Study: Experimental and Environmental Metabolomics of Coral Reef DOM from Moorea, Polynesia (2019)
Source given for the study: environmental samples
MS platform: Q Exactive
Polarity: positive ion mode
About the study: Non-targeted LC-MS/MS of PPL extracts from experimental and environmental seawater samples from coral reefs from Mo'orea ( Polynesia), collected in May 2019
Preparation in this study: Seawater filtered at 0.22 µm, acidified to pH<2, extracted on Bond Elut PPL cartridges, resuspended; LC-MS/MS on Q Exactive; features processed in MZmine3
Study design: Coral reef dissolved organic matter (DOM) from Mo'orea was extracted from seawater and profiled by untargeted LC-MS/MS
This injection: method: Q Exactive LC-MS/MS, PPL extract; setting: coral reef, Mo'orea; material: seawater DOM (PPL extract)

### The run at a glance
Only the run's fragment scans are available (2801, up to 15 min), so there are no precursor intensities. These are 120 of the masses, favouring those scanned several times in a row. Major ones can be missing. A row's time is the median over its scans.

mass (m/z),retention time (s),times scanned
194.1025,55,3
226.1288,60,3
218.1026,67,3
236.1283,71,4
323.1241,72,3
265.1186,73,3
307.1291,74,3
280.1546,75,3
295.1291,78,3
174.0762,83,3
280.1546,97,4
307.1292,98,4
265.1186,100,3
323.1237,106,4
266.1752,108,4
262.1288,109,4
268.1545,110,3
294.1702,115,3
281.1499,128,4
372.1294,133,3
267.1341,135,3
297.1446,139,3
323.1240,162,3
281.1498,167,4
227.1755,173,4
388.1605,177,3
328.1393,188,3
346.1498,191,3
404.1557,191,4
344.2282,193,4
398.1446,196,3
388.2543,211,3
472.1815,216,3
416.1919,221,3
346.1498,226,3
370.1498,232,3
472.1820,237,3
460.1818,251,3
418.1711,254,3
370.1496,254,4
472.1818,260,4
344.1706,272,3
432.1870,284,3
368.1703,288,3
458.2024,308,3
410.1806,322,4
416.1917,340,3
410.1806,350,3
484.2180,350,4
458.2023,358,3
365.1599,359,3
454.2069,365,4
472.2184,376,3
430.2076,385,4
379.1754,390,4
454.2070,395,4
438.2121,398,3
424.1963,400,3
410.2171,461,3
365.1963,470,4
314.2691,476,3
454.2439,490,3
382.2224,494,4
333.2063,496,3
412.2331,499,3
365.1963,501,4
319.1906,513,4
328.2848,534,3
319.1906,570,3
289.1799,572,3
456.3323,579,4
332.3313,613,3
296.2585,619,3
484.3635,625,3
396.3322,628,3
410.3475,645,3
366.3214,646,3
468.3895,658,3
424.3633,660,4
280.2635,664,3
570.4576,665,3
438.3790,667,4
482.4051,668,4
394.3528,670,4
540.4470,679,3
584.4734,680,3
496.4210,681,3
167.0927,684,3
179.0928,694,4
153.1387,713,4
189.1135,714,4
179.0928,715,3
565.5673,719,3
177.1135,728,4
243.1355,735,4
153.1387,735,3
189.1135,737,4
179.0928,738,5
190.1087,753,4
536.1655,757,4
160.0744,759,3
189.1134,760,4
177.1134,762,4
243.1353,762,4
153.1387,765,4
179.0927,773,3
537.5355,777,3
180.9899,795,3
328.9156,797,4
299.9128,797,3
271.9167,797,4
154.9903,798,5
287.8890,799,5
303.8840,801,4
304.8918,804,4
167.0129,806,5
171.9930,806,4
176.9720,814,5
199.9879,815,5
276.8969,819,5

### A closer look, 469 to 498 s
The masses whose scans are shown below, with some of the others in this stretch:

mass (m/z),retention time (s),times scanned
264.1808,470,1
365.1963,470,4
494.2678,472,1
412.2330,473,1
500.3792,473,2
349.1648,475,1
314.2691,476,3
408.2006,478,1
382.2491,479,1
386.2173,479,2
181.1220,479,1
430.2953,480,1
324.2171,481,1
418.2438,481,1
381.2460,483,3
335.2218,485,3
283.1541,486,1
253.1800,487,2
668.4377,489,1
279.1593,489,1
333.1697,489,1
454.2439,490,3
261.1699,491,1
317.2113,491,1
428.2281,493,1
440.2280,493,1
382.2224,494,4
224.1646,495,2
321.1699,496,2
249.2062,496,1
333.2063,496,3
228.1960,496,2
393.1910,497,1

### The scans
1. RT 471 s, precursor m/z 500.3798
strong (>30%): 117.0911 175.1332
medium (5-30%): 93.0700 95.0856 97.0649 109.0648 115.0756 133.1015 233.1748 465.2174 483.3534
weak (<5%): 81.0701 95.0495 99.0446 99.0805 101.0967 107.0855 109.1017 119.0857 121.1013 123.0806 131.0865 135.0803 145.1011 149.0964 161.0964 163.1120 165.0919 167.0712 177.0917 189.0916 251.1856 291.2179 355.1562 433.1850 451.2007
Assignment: Likely PPG (8), CC(O)COC(C)COC(C)COC(C)COC(C)COC(C)COC(C)COC(C)CO (C24H50O9, [M+NH4]+). Class: Organooxygen compounds.
Assigned peaks:
  81.0701 = C6H9+
  93.0700 = C7H9+
  95.0856 = C7H11+
  97.0649 = C6H9O+
  99.0805 = C6H11O+
  107.0855 = C8H11+
  109.0648 = C7H9O+
  115.0756 = C6H11O2+
  117.0911 = C6H13O2+
  119.0857 = C9H11+
  121.1013 = C9H13+
  123.0806 = C8H11O+
  133.1015 = C10H13+
  135.0803 = C9H11O+
  145.1011 = C11H13+
  149.0964 = C10H13O+
  161.0964 = C11H13O+
  163.1120 = C11H15O+
  175.1332 = C9H19O3+
  233.1748 = C12H25O4+
  483.3534 = C24H51O9+ (NH3 lost)
Ranked candidates for C24H50O9 [M+NH4]+:
  PPG (8), CC(O)COC(C)COC(C)COC(C)COC(C)COC(C)COC(C)COC(C)CO (0.72)
  OCCCOCCCOCCCOCCCOCCCOCCCOCCCOCCCO (0.05)
  CC(O)COC(C)COC(C)COC(C)COCC(C)OCC(C)OCC(C)OCC(C)O (0.04)
  not listed (0.19)

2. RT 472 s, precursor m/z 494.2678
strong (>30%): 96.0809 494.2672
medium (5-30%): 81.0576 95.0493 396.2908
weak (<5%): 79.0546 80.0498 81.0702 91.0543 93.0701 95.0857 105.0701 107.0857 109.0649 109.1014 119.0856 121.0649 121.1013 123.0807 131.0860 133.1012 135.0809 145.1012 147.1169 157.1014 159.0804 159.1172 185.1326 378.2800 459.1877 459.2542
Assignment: Tentative formulas, best first: C26H41NO6P+, score 0.13. Precursor loses H3PO4 to 396.2908. By mass alone: 96.0809 C6H10N+, 95.0493 C6H7O+.

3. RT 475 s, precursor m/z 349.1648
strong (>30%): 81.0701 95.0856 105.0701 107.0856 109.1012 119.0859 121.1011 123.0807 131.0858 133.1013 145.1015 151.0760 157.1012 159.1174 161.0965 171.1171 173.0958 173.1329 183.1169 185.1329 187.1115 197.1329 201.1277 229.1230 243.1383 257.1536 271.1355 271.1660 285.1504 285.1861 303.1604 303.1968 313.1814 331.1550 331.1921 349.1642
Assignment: The ion is C19H25O6+.
Assigned peaks:
  81.0701 = C6H9+
  95.0856 = C7H11+
  105.0701 = C8H9+
  107.0856 = C8H11+
  109.1012 = C8H13+
  119.0859 = C9H11+
  121.1011 = C9H13+
  123.0807 = C8H11O+
  131.0858 = C10H11+
  133.1013 = C10H13+
  145.1015 = C11H13+
  151.0760 = C9H11O2+
  157.1012 = C12H13+
  159.1174 = C12H15+
  161.0965 = C11H13O+
  171.1171 = C13H15+
  173.0958 = C12H13O+
  173.1329 = C13H17+
  183.1169 = C14H15+
  185.1329 = C14H17+
  187.1115 = C13H15O+
  197.1329 = C15H17+
  201.1277 = C14H17O+
  229.1230 = C15H17O2+
  243.1383 = C16H19O2+
  257.1536 = C17H21O2+ (C2H4O4 lost)
  331.1550 = C19H23O5+ (H2O lost)
  349.1642 = precursor

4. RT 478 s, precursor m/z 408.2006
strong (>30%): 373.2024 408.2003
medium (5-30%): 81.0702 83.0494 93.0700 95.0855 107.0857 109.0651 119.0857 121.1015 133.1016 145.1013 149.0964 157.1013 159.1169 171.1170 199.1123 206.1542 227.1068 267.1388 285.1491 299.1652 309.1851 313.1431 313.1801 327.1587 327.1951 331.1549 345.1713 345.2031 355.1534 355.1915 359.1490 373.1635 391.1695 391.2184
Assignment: The ion is C21H30NO7+. A better scan would help confirm this.
Assigned peaks:
  81.0702 = C6H9+
  83.0494 = C5H7O+
  93.0700 = C7H9+
  95.0855 = C7H11+
  107.0857 = C8H11+
  109.0651 = C7H9O+
  119.0857 = C9H11+
  121.1015 = C9H13+
  133.1016 = C10H13+
  145.1013 = C11H13+
  149.0964 = C10H13O+
  157.1013 = C12H13+
  159.1169 = C12H15+
  171.1170 = C13H15+
  199.1123 = C14H15O+
  206.1542 = C13H20NO+
  227.1068 = C15H15O2+
  267.1388 = C18H19O2+
  285.1491 = C18H21O3+
  299.1652 = C19H23O3+
  313.1431 = C19H21O4+
  313.1801 = C20H25O3+ (CH5NO4 lost)
  327.1587 = C20H23O4+
  331.1549 = C19H23O5+ (C2H7NO2 lost)
  355.1534 = C21H23O5+ (2 H2O + NH3 lost)
  359.1490 = C20H23O6+
  408.2003 = precursor

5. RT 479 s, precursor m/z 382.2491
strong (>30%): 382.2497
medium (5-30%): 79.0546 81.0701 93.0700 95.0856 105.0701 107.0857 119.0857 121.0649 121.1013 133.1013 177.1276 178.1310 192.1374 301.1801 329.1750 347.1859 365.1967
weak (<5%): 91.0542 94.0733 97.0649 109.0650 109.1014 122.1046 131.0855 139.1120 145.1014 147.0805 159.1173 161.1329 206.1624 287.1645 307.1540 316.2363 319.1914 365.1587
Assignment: By mass alone: 161.1329 C12H17+, 159.1173 C12H15+, 145.1014 C11H13+, 139.1120 C9H15O+, 133.1013 C10H13+, 131.0855 C10H11+, 121.1013 C9H13+, 121.0649 C8H9O+, 119.0857 C9H11+, 109.1014 C8H13+, 109.0650 C7H9O+, 107.0857 C8H11+, 105.0701 C8H9+, 97.0649 C6H9O+, 95.0856 C7H11+, 93.0700 C7H9+, 91.0542 C7H7+, 81.0701 C6H9+, 79.0546 C6H7+. Possible markers: 91.0542 (benzyl or tropylium).

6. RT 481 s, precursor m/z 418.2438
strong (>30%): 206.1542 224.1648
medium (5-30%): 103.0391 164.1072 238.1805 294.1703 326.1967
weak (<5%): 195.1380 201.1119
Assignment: Best ion formula, uncertain: C20H36NO8+.
Assigned peaks:
  103.0391 = C4H7O3+
  164.1072 = C10H14NO+
  195.1380 = C12H19O2+
  206.1542 = C13H20NO+
  224.1648 = C13H22NO2+
  238.1805 = C14H24NO2+
  326.1967 = C17H28NO5+ (C3H8O3 lost)

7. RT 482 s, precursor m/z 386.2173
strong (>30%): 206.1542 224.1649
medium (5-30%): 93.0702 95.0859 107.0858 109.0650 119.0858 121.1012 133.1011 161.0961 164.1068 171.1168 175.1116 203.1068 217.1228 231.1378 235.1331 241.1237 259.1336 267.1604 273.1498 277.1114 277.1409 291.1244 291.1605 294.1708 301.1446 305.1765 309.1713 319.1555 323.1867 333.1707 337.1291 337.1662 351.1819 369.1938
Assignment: Likely formula C19H31NO7 ([M+H]+, ion C19H32NO7+).
Assigned peaks:
  93.0702 = C7H9+
  95.0859 = C7H11+
  107.0858 = C8H11+
  109.0650 = C7H9O+
  119.0858 = C9H11+
  121.1012 = C9H13+
  133.1011 = C10H13+
  161.0961 = C11H13O+
  164.1068 = C10H14NO+
  171.1168 = C13H15+
  175.1116 = C12H15O+
  203.1068 = C13H15O2+
  206.1542 = C13H20NO+
  224.1649 = C13H22NO2+
  235.1331 = C14H19O3+
  259.1336 = C16H19O3+
  294.1708 = C16H24NO4+ (C3H8O3 lost)
  301.1446 = C18H21O4+
  333.1707 = C19H25O5+ (2 H2O + NH3 lost)

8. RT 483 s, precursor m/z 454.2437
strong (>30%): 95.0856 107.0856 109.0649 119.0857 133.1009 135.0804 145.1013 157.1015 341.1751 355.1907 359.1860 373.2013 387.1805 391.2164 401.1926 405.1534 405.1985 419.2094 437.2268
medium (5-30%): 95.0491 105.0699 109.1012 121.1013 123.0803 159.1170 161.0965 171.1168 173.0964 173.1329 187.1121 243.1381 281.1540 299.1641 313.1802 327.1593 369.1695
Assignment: Likely formula C23H32O8 ([M+NH4]+, ion C23H36NO8+).
Assigned peaks:
  95.0491 = C6H7O+
  95.0856 = C7H11+
  105.0699 = C8H9+
  107.0856 = C8H11+
  109.0649 = C7H9O+
  109.1012 = C8H13+
  119.0857 = C9H11+
  121.1013 = C9H13+
  123.0803 = C8H11O+
  133.1009 = C10H13+
  135.0804 = C9H11O+
  145.1013 = C11H13+
  157.1015 = C12H13+
  159.1170 = C12H15+
  161.0965 = C11H13O+
  171.1168 = C13H15+
  173.0964 = C12H13O+
  173.1329 = C13H17+
  187.1121 = C13H15O+
  243.1381 = C16H19O2+
  313.1802 = C20H25O3+
  327.1593 = C20H23O4+
  341.1751 = C21H25O4+
  355.1907 = C22H27O4+
  359.1860 = C21H27O5+
  369.1695 = C22H25O5+
  373.2013 = C22H29O5+
  387.1805 = C22H27O6+

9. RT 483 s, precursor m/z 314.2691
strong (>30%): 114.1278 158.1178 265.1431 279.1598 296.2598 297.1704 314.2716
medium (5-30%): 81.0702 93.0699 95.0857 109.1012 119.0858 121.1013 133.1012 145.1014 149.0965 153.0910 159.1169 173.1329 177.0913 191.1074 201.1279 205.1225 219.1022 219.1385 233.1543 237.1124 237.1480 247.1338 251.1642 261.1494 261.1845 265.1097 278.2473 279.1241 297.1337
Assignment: Precursor loses H2O to 296.2598, 2 H2O to 278.2473. By mass alone: 158.1178 C8H16NO2+, 114.1278 C7H16N+, 109.1012 C8H13+, 95.0857 C7H11+, 93.0699 C7H9+, 81.0702 C6H9+.

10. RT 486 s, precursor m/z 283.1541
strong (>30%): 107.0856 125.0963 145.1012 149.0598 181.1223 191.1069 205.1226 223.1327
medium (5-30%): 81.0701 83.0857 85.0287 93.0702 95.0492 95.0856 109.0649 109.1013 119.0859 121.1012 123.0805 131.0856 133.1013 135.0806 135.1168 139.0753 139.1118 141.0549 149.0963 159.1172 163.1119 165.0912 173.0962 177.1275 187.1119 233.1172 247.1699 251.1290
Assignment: Likely formula C15H22O5 ([M+H]+, ion C15H23O5+).
Assigned peaks:
  81.0701 = C6H9+
  83.0857 = C6H11+
  85.0287 = C4H5O2+
  93.0702 = C7H9+
  95.0492 = C6H7O+
  95.0856 = C7H11+
  107.0856 = C8H11+
  109.0649 = C7H9O+
  109.1013 = C8H13+
  119.0859 = C9H11+
  121.1012 = C9H13+
  123.0805 = C8H11O+
  125.0963 = C8H13O+
  131.0856 = C10H11+
  133.1013 = C10H13+
  135.0806 = C9H11O+
  135.1168 = C10H15+
  139.0753 = C8H11O2+
  139.1118 = C9H15O+
  141.0549 = C7H9O3+
  145.1012 = C11H13+
  149.0598 = C9H9O2+
  149.0963 = C10H13O+
  159.1172 = C12H15+
  163.1119 = C11H15O+
  165.0912 = C10H13O2+
  173.0962 = C12H13O+
  177.1275 = C12H17O+
  181.1223 = C11H17O2+
  187.1119 = C13H15O+
  191.1069 = C12H15O2+ (C3H8O3 lost)
  205.1226 = C13H17O2+ (C2H6O3 lost)
  223.1327 = C13H19O3+ (C2H4O2 lost)
  233.1172 = C14H17O3+
  251.1290 = C14H19O4+ (CH4O lost)

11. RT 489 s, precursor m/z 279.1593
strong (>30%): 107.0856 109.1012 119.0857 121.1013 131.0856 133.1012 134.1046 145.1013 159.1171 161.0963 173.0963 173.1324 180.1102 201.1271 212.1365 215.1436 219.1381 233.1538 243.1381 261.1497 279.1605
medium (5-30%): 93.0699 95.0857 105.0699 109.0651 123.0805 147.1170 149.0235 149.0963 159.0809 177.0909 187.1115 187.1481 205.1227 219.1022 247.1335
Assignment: Likely formula C16H22O4 ([M+H]+, ion C16H23O4+).
Assigned peaks:
  93.0699 = C7H9+
  95.0857 = C7H11+
  105.0699 = C8H9+
  107.0856 = C8H11+
  109.0651 = C7H9O+
  109.1012 = C8H13+
  119.0857 = C9H11+
  121.1013 = C9H13+
  123.0805 = C8H11O+
  131.0856 = C10H11+
  133.1012 = C10H13+
  145.1013 = C11H13+
  147.1170 = C11H15+
  149.0235 = C8H5O3+
  149.0963 = C10H13O+
  159.0809 = C11H11O+
  159.1171 = C12H15+
  161.0963 = C11H13O+
  173.0963 = C12H13O+
  173.1324 = C13H17+
  177.0909 = C11H13O2+
  187.1115 = C13H15O+ (C3H8O3 lost)
  187.1481 = C14H19+ (C2H4O4 lost)
  201.1271 = C14H17O+ (C2H6O3 lost)
  205.1227 = C13H17O2+ (C3H6O2 lost)
  215.1436 = C15H19O+ (CH2O2 + H2O lost)
  219.1022 = C13H15O3+ (C3H8O lost)
  219.1381 = C14H19O2+ (C2H4O2 lost)
  233.1538 = C15H21O2+ (CH2O2 lost)
  243.1381 = C16H19O2+ (2 H2O lost)
  247.1335 = C15H19O3+ (CH4O lost)
  261.1497 = C16H21O3+ (H2O lost)
  279.1605 = precursor

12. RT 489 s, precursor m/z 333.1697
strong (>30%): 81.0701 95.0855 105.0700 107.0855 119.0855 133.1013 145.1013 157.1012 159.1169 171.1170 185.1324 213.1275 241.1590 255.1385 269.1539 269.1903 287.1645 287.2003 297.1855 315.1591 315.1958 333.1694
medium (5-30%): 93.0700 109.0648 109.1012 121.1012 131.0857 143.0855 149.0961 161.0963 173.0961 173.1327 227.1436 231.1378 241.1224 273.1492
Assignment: The ion is C19H25O5+.
Assigned peaks:
  81.0701 = C6H9+
  93.0700 = C7H9+
  95.0855 = C7H11+
  105.0700 = C8H9+
  107.0855 = C8H11+
  109.0648 = C7H9O+
  109.1012 = C8H13+
  119.0855 = C9H11+
  121.1012 = C9H13+
  131.0857 = C10H11+
  133.1013 = C10H13+
  143.0855 = C11H11+
  145.1013 = C11H13+
  149.0961 = C10H13O+
  157.1012 = C12H13+
  159.1169 = C12H15+
  161.0963 = C11H13O+
  171.1170 = C13H15+
  173.0961 = C12H13O+
  173.1327 = C13H17+
  185.1324 = C14H17+
  213.1275 = C15H17O+
  227.1436 = C16H19O+
  231.1378 = C15H19O2+
  241.1224 = C16H17O2+ (C3H8O3 lost)
  241.1590 = C17H21O+ (C2H4O4 lost)
  255.1385 = C17H19O2+ (C2H6O3 lost)
  269.1539 = C18H21O2+ (CH2O2 + H2O lost)
  273.1492 = C17H21O3+ (C2H4O2 lost)
  287.1645 = C18H23O3+ (CH2O2 lost)
  315.1591 = C19H23O4+ (H2O lost)
  333.1694 = precursor

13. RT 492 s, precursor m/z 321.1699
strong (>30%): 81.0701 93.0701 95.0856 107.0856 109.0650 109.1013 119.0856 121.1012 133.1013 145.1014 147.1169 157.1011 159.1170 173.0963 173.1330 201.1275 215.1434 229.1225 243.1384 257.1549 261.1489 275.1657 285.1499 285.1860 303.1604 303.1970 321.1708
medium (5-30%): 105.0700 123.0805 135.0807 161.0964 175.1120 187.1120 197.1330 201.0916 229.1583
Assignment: Likely formula C18H24O5 ([M+H]+, ion C18H25O5+).
Assigned peaks:
  81.0701 = C6H9+
  93.0701 = C7H9+
  95.0856 = C7H11+
  105.0700 = C8H9+
  107.0856 = C8H11+
  109.0650 = C7H9O+
  109.1013 = C8H13+
  119.0856 = C9H11+
  121.1012 = C9H13+
  123.0805 = C8H11O+
  133.1013 = C10H13+
  135.0807 = C9H11O+
  145.1014 = C11H13+
  147.1169 = C11H15+
  157.1011 = C12H13+
  159.1170 = C12H15+
  161.0964 = C11H13O+
  173.0963 = C12H13O+
  173.1330 = C13H17+
  175.1120 = C12H15O+
  187.1120 = C13H15O+
  197.1330 = C15H17+
  201.0916 = C13H13O2+
  201.1275 = C14H17O+
  215.1434 = C15H19O+
  229.1225 = C15H17O2+ (C3H8O3 lost)
  229.1583 = C16H21O+ (C2H4O4 lost)
  243.1384 = C16H19O2+ (C2H6O3 lost)
  261.1489 = C16H21O3+ (C2H4O2 lost)
  321.1708 = precursor

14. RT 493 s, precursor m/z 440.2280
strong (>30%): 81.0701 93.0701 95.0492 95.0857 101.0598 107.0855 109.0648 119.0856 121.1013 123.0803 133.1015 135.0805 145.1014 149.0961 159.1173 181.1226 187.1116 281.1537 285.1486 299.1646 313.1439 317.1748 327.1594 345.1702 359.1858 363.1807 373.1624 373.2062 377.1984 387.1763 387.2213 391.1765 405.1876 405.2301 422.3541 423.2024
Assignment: Likely formula C22H30O8 ([M+NH4]+, ion C22H34NO8+).
Assigned peaks:
  81.0701 = C6H9+
  93.0701 = C7H9+
  95.0492 = C6H7O+
  95.0857 = C7H11+
  101.0598 = C5H9O2+
  107.0855 = C8H11+
  109.0648 = C7H9O+
  119.0856 = C9H11+
  121.1013 = C9H13+
  123.0803 = C8H11O+
  133.1015 = C10H13+
  135.0805 = C9H11O+
  145.1014 = C11H13+
  149.0961 = C10H13O+
  159.1173 = C12H15+
  181.1226 = C11H17O2+
  187.1116 = C13H15O+
  281.1537 = C19H21O2+
  299.1646 = C19H23O3+
  313.1439 = C19H21O4+
  317.1748 = C19H25O4+
  327.1594 = C20H23O4+
  345.1702 = C20H25O5+
  359.1858 = C21H27O5+
  363.1807 = C20H27O6+ (C2H7NO2 lost)
  391.1765 = C21H27O7+
  423.2024 = C22H31O8+ (NH3 lost)

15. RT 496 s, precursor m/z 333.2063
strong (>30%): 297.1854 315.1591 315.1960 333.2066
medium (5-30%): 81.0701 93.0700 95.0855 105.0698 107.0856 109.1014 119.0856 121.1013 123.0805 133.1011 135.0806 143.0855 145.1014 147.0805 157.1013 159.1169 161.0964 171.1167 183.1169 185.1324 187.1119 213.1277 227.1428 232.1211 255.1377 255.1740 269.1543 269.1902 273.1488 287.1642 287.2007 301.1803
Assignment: Likely formula C20H28O4 ([M+H]+, ion C20H29O4+).
Assigned peaks:
  81.0701 = C6H9+
  93.0700 = C7H9+
  95.0855 = C7H11+
  105.0698 = C8H9+
  107.0856 = C8H11+
  109.1014 = C8H13+
  119.0856 = C9H11+
  121.1013 = C9H13+
  123.0805 = C8H11O+
  133.1011 = C10H13+
  135.0806 = C9H11O+
  143.0855 = C11H11+
  145.1014 = C11H13+
  147.0805 = C10H11O+
  157.1013 = C12H13+
  159.1169 = C12H15+
  161.0964 = C11H13O+
  171.1167 = C13H15+
  183.1169 = C14H15+
  185.1324 = C14H17+
  187.1119 = C13H15O+
  213.1277 = C15H17O+
  227.1428 = C16H19O+
  255.1377 = C17H19O2+
  255.1740 = C18H23O+ (C2H6O3 lost)
  269.1543 = C18H21O2+
  269.1902 = C19H25O+ (CH2O2 + H2O lost)
  273.1488 = C17H21O3+ (C3H8O lost)
  287.1642 = C18H23O3+ (C2H6O lost)
  287.2007 = C19H27O2+ (CH2O2 lost)
  297.1854 = C20H25O2+ (2 H2O lost)
  301.1803 = C19H25O3+ (CH4O lost)
  315.1960 = C20H27O3+ (H2O lost)
  333.2066 = precursor

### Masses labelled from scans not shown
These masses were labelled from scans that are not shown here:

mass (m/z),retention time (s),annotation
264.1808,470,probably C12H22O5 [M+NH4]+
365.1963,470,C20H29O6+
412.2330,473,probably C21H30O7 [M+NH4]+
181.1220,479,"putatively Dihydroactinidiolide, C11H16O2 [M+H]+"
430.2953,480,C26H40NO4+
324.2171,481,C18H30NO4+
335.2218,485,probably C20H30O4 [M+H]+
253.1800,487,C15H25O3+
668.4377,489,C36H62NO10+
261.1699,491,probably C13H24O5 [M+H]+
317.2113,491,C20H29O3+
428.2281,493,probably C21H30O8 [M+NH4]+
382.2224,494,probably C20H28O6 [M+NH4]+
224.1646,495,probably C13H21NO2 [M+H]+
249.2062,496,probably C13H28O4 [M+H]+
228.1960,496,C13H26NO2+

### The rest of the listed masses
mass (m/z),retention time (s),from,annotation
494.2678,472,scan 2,unknown
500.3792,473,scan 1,"likely PPG (8), C24H50O9 [M+NH4]+, usually a lab contaminant"
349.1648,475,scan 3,C19H25O6+
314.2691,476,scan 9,unknown
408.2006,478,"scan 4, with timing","probably C21H30NO7+, though it may just be [M+Na]+ of the molecule that gives 386.2173 (C19H31NO7)"
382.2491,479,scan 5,unknown
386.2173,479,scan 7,probably C19H31NO7 [M+H]+
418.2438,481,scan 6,tentatively C20H36NO8+
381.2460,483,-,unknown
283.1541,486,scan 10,probably C15H22O5 [M+H]+
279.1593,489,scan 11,probably C16H22O4 [M+H]+
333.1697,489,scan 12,C19H25O5+
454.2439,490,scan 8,probably C23H32O8 [M+NH4]+
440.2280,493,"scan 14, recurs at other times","probably C22H30O8 [M+NH4]+ (perhaps background, or a peak's tail)"
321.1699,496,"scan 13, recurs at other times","probably C18H24O5 [M+H]+ (perhaps background, or a peak's tail)"
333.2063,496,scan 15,probably C20H28O4 [M+H]+
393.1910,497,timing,probably [M+H-H2O]+ of the molecule that gives 428.2281 (C21H30O8)

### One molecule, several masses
- At 493 s, 2 masses probably come from one molecule, C21H30O8: 428.2281 [M+NH4]+ and 393.1910 [M+H-H2O]+.